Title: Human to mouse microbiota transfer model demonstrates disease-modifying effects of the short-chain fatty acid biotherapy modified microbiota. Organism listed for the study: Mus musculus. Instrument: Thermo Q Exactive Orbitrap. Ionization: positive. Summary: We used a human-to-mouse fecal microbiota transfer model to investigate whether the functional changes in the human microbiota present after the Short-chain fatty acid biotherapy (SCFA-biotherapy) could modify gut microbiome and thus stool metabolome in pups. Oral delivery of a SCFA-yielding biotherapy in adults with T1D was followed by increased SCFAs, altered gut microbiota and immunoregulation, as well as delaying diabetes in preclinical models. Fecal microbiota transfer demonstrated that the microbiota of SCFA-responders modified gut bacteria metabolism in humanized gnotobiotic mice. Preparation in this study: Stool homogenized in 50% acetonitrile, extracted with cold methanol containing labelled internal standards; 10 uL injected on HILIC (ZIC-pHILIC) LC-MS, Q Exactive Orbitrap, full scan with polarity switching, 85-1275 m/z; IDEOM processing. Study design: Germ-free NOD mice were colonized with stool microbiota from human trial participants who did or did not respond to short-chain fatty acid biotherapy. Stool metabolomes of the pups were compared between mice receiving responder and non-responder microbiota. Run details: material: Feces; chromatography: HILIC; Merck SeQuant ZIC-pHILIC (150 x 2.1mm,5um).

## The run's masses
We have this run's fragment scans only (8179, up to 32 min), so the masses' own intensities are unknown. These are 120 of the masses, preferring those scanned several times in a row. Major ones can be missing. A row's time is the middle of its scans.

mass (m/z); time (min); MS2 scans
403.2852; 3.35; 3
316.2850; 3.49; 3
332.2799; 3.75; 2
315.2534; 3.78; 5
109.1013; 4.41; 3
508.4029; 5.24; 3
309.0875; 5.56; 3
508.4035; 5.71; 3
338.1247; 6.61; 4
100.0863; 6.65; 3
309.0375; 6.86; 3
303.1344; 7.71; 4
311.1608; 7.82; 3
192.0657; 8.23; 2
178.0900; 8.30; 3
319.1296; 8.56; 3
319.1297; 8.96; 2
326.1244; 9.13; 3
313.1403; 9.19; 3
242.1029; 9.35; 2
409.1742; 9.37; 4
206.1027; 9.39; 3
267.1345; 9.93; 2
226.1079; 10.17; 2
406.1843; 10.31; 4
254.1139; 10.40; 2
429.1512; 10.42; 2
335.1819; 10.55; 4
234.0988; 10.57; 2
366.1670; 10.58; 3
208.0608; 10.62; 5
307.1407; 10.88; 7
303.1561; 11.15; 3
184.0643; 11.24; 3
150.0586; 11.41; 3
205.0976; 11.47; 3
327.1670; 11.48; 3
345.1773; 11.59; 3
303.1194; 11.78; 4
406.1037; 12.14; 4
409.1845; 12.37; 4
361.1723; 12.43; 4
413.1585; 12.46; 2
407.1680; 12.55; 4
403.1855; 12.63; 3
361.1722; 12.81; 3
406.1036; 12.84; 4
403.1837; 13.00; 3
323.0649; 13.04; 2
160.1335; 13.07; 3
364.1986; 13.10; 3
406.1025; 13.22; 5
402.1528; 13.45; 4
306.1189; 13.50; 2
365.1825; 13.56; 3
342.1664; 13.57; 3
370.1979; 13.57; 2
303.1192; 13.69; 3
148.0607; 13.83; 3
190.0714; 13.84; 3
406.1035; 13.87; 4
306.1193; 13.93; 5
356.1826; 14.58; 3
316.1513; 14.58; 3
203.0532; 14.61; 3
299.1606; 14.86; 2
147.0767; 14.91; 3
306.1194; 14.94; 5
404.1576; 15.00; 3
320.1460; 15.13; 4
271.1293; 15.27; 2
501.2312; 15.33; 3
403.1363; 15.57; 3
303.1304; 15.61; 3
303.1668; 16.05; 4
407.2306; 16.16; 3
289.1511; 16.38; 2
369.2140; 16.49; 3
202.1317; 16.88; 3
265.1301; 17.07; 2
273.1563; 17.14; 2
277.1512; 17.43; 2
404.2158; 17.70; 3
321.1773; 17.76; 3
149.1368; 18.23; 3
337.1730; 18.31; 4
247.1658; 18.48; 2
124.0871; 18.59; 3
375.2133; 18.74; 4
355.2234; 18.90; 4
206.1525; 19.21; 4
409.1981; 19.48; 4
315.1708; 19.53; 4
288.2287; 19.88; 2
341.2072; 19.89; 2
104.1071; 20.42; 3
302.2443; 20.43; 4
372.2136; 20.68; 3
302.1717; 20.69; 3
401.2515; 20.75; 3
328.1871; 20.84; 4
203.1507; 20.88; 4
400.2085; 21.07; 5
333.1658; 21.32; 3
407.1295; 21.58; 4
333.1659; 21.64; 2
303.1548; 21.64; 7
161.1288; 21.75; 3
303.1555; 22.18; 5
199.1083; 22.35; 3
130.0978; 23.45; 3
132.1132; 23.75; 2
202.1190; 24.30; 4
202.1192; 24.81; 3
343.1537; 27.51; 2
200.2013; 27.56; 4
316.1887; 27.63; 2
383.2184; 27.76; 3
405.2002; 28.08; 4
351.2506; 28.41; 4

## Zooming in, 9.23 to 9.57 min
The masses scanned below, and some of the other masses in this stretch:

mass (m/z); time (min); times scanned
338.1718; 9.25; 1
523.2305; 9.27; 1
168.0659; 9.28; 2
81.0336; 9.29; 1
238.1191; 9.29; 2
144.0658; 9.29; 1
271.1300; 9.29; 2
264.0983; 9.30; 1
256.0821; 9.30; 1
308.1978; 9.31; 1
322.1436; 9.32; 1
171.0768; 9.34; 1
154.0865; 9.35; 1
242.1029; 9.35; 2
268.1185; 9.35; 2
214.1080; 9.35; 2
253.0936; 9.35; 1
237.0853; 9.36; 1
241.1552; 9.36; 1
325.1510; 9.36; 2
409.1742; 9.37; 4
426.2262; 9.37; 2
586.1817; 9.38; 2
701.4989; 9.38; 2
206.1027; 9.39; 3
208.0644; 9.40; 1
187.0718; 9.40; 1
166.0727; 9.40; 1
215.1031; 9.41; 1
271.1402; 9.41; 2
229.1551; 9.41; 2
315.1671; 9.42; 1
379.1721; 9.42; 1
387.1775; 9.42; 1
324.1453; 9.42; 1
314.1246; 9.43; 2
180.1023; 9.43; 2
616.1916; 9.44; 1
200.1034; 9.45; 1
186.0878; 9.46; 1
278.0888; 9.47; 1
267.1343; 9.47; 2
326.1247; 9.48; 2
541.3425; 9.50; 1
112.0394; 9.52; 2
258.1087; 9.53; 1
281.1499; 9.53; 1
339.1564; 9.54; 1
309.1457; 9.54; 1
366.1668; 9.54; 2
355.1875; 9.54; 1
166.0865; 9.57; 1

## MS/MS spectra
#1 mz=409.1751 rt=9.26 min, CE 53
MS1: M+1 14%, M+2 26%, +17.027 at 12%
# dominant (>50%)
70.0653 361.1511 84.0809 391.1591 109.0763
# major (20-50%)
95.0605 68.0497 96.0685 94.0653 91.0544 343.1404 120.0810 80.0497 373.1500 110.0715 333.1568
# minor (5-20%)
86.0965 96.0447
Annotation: Fragments with one fitting formula: 109.0763 C6H9N2+, 95.0605 C5H7N2+, 84.0809 C5H10N+, 70.0653 C4H8N+, 68.0497 C4H6N+. Often a marker: 84.0809 (lysine or pipecolate immonium), 70.0653 (proline immonium); isomers are possible. Formula: undetermined. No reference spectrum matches.

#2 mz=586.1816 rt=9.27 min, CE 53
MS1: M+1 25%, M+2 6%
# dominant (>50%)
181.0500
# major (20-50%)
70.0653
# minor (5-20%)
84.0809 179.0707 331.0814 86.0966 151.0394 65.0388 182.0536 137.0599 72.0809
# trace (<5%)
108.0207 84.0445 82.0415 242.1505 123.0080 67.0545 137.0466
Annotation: Fragments with one fitting formula: 86.0966 C5H12N+, 84.0809 C5H10N+, 72.0809 C4H10N+, 70.0653 C4H8N+, 65.0388 C5H5+. Often a marker: 70.0653 (proline immonium); isomers are possible. Formula: undetermined. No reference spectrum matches.

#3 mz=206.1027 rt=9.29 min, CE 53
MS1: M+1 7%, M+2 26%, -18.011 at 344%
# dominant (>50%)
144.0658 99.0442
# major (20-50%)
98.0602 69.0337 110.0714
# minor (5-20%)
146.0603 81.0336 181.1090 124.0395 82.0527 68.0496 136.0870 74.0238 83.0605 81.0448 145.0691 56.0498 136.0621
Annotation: Assigned ions: 144.0658 C6H10NO3+, 124.0395 C6H6NO2+, 99.0442 C5H7O2+, 98.0602 C5H8NO+, 81.0336 C5H5O+, 69.0337 C4H5O+. Best ion formula, uncertain: C8H16NO5+.

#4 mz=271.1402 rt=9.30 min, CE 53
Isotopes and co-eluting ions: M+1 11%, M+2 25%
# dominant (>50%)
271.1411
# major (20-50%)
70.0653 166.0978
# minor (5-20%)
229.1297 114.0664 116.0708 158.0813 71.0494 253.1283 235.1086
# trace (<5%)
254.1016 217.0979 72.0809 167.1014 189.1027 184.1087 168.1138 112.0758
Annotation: Fragment formulas: 229.1297 C9H17N4O3+, 166.0978 C8H12N3O+, 114.0664 C4H8N3O+, 70.0653 C4H8N+. C11H19N4O4+; most likely C11H18N4O4 as [M+H]+. No structure assigned. Class: Carboxylic acids and derivatives.
Candidates for C11H18N4O4 [M+H]+, with the chance of each:
  CC(=O)NC(CCCN=C1NC(=O)C(C)N1)C(=O)O (in silico) (0.16)
  something else (0.84)

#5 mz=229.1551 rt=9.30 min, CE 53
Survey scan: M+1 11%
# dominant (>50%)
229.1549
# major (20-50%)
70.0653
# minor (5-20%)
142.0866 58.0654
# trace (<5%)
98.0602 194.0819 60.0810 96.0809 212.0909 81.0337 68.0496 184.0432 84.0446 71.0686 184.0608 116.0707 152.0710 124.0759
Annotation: Peaks explained: 142.0866 C7H12NO2+, 98.0602 C5H8NO+, 70.0653 C4H8N+, 58.0654 C3H8N+. Composition C11H21N2O3+; not identified further.

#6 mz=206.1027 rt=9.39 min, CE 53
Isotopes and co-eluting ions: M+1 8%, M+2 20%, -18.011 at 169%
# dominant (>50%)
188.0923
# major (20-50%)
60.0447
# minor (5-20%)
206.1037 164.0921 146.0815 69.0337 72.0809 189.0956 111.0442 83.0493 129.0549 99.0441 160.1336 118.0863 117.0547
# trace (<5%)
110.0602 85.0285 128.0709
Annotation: Peaks explained: 188.0923 C8H14NO4+, 60.0447 C2H6NO+. Composition C8H16NO5+; not identified further.
Candidates for C8H15NO5 [M+H]+, with the chance of each:
  CC(=O)NCC1OC(CO)C(O)C1O (0.11)
  1-Deoxy-N-acetylglucosamine, CC(=O)NC1COC(CO)C(O)C1O (0.10)
  CC(=O)NC1C(O)COC(CO)C1O (0.03)
  something else (0.76)

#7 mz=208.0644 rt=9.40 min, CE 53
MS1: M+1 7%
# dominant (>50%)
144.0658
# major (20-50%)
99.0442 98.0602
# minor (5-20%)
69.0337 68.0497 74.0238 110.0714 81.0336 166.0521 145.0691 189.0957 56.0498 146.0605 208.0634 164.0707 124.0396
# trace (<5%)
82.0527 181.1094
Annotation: Fragment formulas: 144.0658 C6H10NO3+, 99.0442 C5H7O2+. C7H14NO4S+; most likely C7H13NO4S as [M+H]+. No structure assigned. Class: Carboxylic acids and derivatives.
Candidates for C7H13NO4S [M+H]+, with the chance of each:
  N-Acetylmethionine sulfoxide, CC(=O)NC(CCS(C)=O)C(=O)O (0.18)
  something else (0.82)

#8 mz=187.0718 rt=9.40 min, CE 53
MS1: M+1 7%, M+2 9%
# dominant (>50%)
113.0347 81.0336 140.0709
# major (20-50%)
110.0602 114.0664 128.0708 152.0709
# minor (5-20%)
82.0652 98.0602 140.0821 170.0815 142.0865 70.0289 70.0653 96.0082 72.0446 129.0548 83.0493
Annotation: Assigned ions: 113.0347 C4H5N2O2+, 81.0336 C5H5O+. C7H11N2O4+; most likely C7H10N2O4 as [M+H]+. No structure assigned.
Candidates for C7H10N2O4 [M+H]+, with the chance of each:
  1-(2-hydroxyethoxymethyl)pyrimidine-2,4-dione, O=c1ccn(COCCO)c(=O)[nH]1 (0.16)
  1-(2,3-dihydroxypropyl)pyrimidine-2,4-dione, O=c1ccn(CC(O)CO)c(=O)[nH]1 (0.03)
  something else (0.81)

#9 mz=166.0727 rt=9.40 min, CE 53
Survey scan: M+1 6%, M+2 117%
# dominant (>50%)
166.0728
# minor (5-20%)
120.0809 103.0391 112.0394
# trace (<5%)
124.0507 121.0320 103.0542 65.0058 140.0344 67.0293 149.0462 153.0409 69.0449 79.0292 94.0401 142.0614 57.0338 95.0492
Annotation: Mass differences fit NH3 to 149.0462. Best ion formula, uncertain: C6H8N5O+. The call may need more than this one scan.

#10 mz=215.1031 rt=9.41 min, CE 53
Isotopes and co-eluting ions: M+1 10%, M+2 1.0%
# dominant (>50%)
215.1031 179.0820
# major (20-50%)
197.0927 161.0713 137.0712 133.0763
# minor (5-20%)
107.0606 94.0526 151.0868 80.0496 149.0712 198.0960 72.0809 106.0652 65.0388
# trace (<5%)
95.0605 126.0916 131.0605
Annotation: Fragment formulas: 197.0927 C9H13N2O3+, 179.0820 C9H11N2O2+, 161.0713 C9H9N2O+. C9H15N2O4+; most likely C9H14N2O4 as [M+H]+. No structure assigned.

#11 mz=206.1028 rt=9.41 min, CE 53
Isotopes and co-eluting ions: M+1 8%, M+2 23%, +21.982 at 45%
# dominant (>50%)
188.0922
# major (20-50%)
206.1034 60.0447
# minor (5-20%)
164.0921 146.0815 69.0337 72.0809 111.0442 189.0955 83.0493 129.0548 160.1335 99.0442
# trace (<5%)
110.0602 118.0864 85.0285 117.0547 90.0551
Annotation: Assigned ions: 188.0922 C8H14NO4+, 60.0447 C2H6NO+. C8H16NO5+; most likely C8H15NO5 as [M+H]+. No structure assigned. Class: Organooxygen compounds.
Candidates, with the chance of each:
  1-Deoxy-N-acetylglucosamine, CC(=O)NC1COC(CO)C(O)C1O as [M+H]+ (0.24)
  N-(1,3,4,5,6-pentahydroxyhexan-2-yl)acetamide, CC(=O)NC(CO)C(O)C(O)C(O)CO as [M+H-H2O]+ (0.08)
  CC(=O)NC1C(O)COC(CO)C1O as [M+H]+ (0.07)
  CC(=O)NCC1OC(CO)C(O)C1O as [M+H]+ (0.06)
  CC(=O)NC1COC(C(O)CO)C1O as [M+H]+ (0.05)
  something else (0.50)

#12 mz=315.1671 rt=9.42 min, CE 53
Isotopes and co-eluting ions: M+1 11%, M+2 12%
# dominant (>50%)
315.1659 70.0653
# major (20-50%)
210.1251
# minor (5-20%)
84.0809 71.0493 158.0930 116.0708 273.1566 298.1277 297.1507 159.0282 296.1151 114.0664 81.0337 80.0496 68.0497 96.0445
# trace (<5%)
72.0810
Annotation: Fragment formulas: 273.1566 C11H21N4O4+, 158.0930 C6H12N3O2+, 116.0708 C5H10NO2+, 84.0809 C5H10N+, 71.0493 C4H7O+, 70.0653 C4H8N+. Composition C13H23N4O5+; not identified further.

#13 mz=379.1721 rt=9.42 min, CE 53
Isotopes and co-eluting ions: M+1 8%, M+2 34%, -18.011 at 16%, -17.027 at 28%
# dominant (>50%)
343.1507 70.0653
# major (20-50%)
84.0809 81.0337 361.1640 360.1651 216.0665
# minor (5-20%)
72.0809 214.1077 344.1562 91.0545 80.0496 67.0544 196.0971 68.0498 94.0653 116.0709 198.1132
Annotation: Mass differences fit 2 H2O to 343.1507. Tentative formulas, best first: C15H27N2O9+ 0.85. Top candidate: [M+H]+ of C15H26N2O9. If C15H27N2O9+: assigned product ions: 343.1507 C15H23N2O7+, 70.0653 C4H8N+. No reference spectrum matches.

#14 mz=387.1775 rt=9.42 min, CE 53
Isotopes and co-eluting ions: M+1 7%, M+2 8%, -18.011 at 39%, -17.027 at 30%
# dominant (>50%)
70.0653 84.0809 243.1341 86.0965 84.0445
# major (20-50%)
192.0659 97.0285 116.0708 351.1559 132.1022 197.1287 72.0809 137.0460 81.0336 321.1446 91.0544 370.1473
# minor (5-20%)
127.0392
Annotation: Mass differences fit 2 H2O to 351.1559. Tentative formulas, best first: C17H27N2O8+ 0.81; C18H23N6O4+ 0.08. Top candidate: [M+H]+ of C17H26N2O8. If C17H27N2O8+: assigned ions: 243.1341 C11H19N2O4+, 86.0965 C5H12N+, 84.0809 C5H10N+, 70.0653 C4H8N+. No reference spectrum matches.

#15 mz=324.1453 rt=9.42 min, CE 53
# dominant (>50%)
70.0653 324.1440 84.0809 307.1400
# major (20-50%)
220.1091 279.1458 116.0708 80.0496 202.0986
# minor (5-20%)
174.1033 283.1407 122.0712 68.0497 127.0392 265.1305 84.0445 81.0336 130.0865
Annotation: Fragments with one fitting formula: 174.1033 C10H12N3+, 116.0708 C5H10NO2+, 84.0809 C5H10N+, 80.0496 C5H6N+, 70.0653 C4H8N+. Often a marker: 84.0809 (lysine or pipecolate immonium), 70.0653 (proline immonium); isomers are possible. Formula: undetermined. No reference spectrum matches. The spectrum may be mixed.

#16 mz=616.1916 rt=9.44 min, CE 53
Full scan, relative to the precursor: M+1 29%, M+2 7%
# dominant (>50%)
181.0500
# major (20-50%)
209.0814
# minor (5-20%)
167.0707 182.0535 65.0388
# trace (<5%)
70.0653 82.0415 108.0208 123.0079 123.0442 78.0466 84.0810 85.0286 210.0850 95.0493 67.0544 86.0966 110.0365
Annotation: Fragment formulas: 209.0814 C11H13O4+, 181.0500 C9H9O4+, 167.0707 C9H11O3+. C26H34NO16+; most likely C26H30O16 as [M+NH4]+. No structure assigned.

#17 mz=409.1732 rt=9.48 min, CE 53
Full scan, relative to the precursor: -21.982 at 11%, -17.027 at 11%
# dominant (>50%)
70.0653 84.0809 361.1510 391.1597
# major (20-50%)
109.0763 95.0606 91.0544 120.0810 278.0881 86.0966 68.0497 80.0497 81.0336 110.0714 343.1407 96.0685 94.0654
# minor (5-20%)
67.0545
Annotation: Fragments with one fitting formula: 109.0763 C6H9N2+, 95.0606 C5H7N2+, 91.0544 C7H7+, 84.0809 C5H10N+, 70.0653 C4H8N+. Often a marker: 91.0544 (benzyl or tropylium), 84.0809 (lysine or pipecolate immonium), 70.0653 (proline immonium); isomers are possible. Tentative formulas, best first: C18H25N4O7+ 0.35. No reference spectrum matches.

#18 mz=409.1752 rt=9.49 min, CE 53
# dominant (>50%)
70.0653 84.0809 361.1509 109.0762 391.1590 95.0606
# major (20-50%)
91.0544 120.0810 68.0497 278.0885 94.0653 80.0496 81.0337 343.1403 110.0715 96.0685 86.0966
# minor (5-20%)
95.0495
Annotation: Fragments with one fitting formula: 109.0762 C6H9N2+, 95.0606 C5H7N2+, 91.0544 C7H7+, 84.0809 C5H10N+, 70.0653 C4H8N+. Often a marker: 91.0544 (benzyl or tropylium), 84.0809 (lysine or pipecolate immonium), 70.0653 (proline immonium); isomers are possible. Formula: undetermined. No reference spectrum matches. The spectrum may be mixed.

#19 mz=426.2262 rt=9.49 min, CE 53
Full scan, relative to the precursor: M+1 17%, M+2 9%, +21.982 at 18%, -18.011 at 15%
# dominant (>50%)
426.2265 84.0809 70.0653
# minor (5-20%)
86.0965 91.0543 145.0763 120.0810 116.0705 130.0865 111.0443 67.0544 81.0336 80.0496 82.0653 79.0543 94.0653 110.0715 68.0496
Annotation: Fragments with one fitting formula: 145.0763 C9H9N2+, 91.0543 C7H7+, 86.0965 C5H12N+, 84.0809 C5H10N+, 70.0653 C4H8N+. Often a marker: 91.0543 (benzyl or tropylium), 86.0965 (leucine or isoleucine immonium), 84.0809 (lysine or pipecolate immonium); isomers are possible. Formula: undetermined. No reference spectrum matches.

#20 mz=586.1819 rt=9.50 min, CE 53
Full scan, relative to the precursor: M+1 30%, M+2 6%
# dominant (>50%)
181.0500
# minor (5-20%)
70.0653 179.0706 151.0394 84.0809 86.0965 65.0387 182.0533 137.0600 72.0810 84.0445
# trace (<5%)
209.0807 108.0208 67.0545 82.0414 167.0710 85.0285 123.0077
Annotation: Fragments with one fitting formula: 137.0600 C8H9O2+, 86.0965 C5H12N+, 84.0809 C5H10N+, 70.0653 C4H8N+, 65.0387 C5H5+. Often a marker: 70.0653 (proline immonium); isomers are possible. Formula: undetermined. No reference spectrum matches.

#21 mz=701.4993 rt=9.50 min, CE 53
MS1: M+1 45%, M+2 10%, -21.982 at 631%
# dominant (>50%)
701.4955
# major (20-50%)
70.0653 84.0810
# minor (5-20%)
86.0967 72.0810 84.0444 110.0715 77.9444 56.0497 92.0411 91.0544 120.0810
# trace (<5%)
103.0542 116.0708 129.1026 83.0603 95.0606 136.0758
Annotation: Fragments with one fitting formula: 86.0967 C5H12N+, 84.0810 C5H10N+, 84.0444 C4H6NO+, 72.0810 C4H10N+, 70.0653 C4H8N+. Often a marker: 86.0967 (leucine or isoleucine immonium), 84.0810 (lysine or pipecolate immonium), 84.0444 (glutamate or glutamine fragment); isomers are possible. Formula: undetermined. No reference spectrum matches.

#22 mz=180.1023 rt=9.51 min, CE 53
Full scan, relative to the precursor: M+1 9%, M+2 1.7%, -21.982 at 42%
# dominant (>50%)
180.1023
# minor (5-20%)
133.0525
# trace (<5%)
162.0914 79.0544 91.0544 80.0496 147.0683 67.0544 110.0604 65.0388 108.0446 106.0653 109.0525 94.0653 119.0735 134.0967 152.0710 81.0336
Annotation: Assigned product ions: 162.0914 C10H12NO+, 91.0544 C7H7+, 79.0544 C6H7+. Composition C10H14NO2+; not identified further.

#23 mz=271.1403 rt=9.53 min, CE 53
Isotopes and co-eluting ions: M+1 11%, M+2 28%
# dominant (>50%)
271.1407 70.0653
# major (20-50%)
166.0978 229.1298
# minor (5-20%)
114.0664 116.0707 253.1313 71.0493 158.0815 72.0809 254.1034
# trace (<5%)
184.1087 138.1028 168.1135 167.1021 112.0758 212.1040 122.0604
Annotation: Assigned ions: 229.1298 C9H17N4O3+, 166.0978 C8H12N3O+, 70.0653 C4H8N+. Composition C11H19N4O4+; not identified further.

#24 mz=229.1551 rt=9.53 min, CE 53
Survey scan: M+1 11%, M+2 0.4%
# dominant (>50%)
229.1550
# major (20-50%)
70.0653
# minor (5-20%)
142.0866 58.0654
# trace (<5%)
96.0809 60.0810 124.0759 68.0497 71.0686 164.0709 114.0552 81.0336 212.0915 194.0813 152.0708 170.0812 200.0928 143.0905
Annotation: Peaks explained: 142.0866 C7H12NO2+, 96.0809 C6H10N+, 70.0653 C4H8N+, 58.0654 C3H8N+. Composition C11H21N2O3+; not identified further.

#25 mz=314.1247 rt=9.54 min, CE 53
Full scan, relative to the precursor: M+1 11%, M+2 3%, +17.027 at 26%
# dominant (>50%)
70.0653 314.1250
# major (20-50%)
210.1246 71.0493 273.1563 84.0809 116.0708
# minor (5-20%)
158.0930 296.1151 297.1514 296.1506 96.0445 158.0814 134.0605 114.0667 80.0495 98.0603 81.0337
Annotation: Mass differences fit H2O to 296.1151. Tentative formulas, best first: C15H16N5O3+ 0.53. Top candidate: [M+H]+ of C15H15N5O3. If C15H16N5O3+: peaks explained: 71.0493 C4H7O+, 70.0653 C4H8N+. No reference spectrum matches.

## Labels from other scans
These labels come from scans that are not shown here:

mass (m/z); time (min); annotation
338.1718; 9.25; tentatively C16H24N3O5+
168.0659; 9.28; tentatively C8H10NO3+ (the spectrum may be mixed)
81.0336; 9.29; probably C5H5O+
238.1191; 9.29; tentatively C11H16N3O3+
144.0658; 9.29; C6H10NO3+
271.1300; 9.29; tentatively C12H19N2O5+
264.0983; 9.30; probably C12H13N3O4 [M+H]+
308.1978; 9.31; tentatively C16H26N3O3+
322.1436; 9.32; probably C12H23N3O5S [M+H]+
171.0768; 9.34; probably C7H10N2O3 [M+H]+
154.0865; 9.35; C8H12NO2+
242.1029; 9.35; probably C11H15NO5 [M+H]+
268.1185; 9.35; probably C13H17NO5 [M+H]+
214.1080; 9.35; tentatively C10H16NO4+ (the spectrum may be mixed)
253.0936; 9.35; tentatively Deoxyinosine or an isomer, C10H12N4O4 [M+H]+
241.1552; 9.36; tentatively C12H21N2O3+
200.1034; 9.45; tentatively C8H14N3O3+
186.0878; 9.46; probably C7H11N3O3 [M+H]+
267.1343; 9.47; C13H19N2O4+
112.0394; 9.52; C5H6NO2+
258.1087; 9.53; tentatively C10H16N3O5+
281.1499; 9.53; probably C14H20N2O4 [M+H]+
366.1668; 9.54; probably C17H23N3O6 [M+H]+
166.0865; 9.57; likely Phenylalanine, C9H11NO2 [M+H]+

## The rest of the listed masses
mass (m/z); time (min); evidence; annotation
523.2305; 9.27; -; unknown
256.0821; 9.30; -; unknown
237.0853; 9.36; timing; probably [M+Na]+ of the molecule that gives 215.1031 (C9H14N2O4)
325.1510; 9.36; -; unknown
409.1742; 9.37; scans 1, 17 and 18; unknown
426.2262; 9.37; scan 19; unknown
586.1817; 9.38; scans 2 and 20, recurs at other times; unknown (perhaps background, or a peak's tail)
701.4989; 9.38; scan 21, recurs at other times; unknown (perhaps background, or a peak's tail)
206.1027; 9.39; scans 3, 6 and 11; probably C8H15NO5 [M+H]+
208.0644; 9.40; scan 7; probably C7H13NO4S [M+H]+
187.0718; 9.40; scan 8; probably C7H10N2O4 [M+H]+
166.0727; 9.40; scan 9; tentatively C6H8N5O+
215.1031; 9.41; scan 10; probably C9H14N2O4 [M+H]+
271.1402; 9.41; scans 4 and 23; probably C11H18N4O4 [M+H]+
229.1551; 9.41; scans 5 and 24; C11H21N2O3+
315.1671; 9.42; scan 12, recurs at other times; C13H23N4O5+ (perhaps background, or a peak's tail)
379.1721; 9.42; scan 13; unknown
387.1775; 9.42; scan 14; unknown
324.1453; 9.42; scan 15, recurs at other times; unknown (perhaps background, or a peak's tail)
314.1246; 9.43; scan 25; unknown
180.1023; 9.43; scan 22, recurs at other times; C10H14NO2+ (perhaps background, or a peak's tail)
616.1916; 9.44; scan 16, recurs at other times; probably C26H30O16 [M+NH4]+ (perhaps background, or a peak's tail)
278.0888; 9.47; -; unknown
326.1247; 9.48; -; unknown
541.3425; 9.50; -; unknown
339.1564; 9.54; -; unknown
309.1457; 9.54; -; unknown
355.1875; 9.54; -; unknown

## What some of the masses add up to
- At 9.41 min, 2 masses probably come from one molecule, C9H14N2O4: 215.1031 [M+H]+ and 237.0853 [M+Na]+.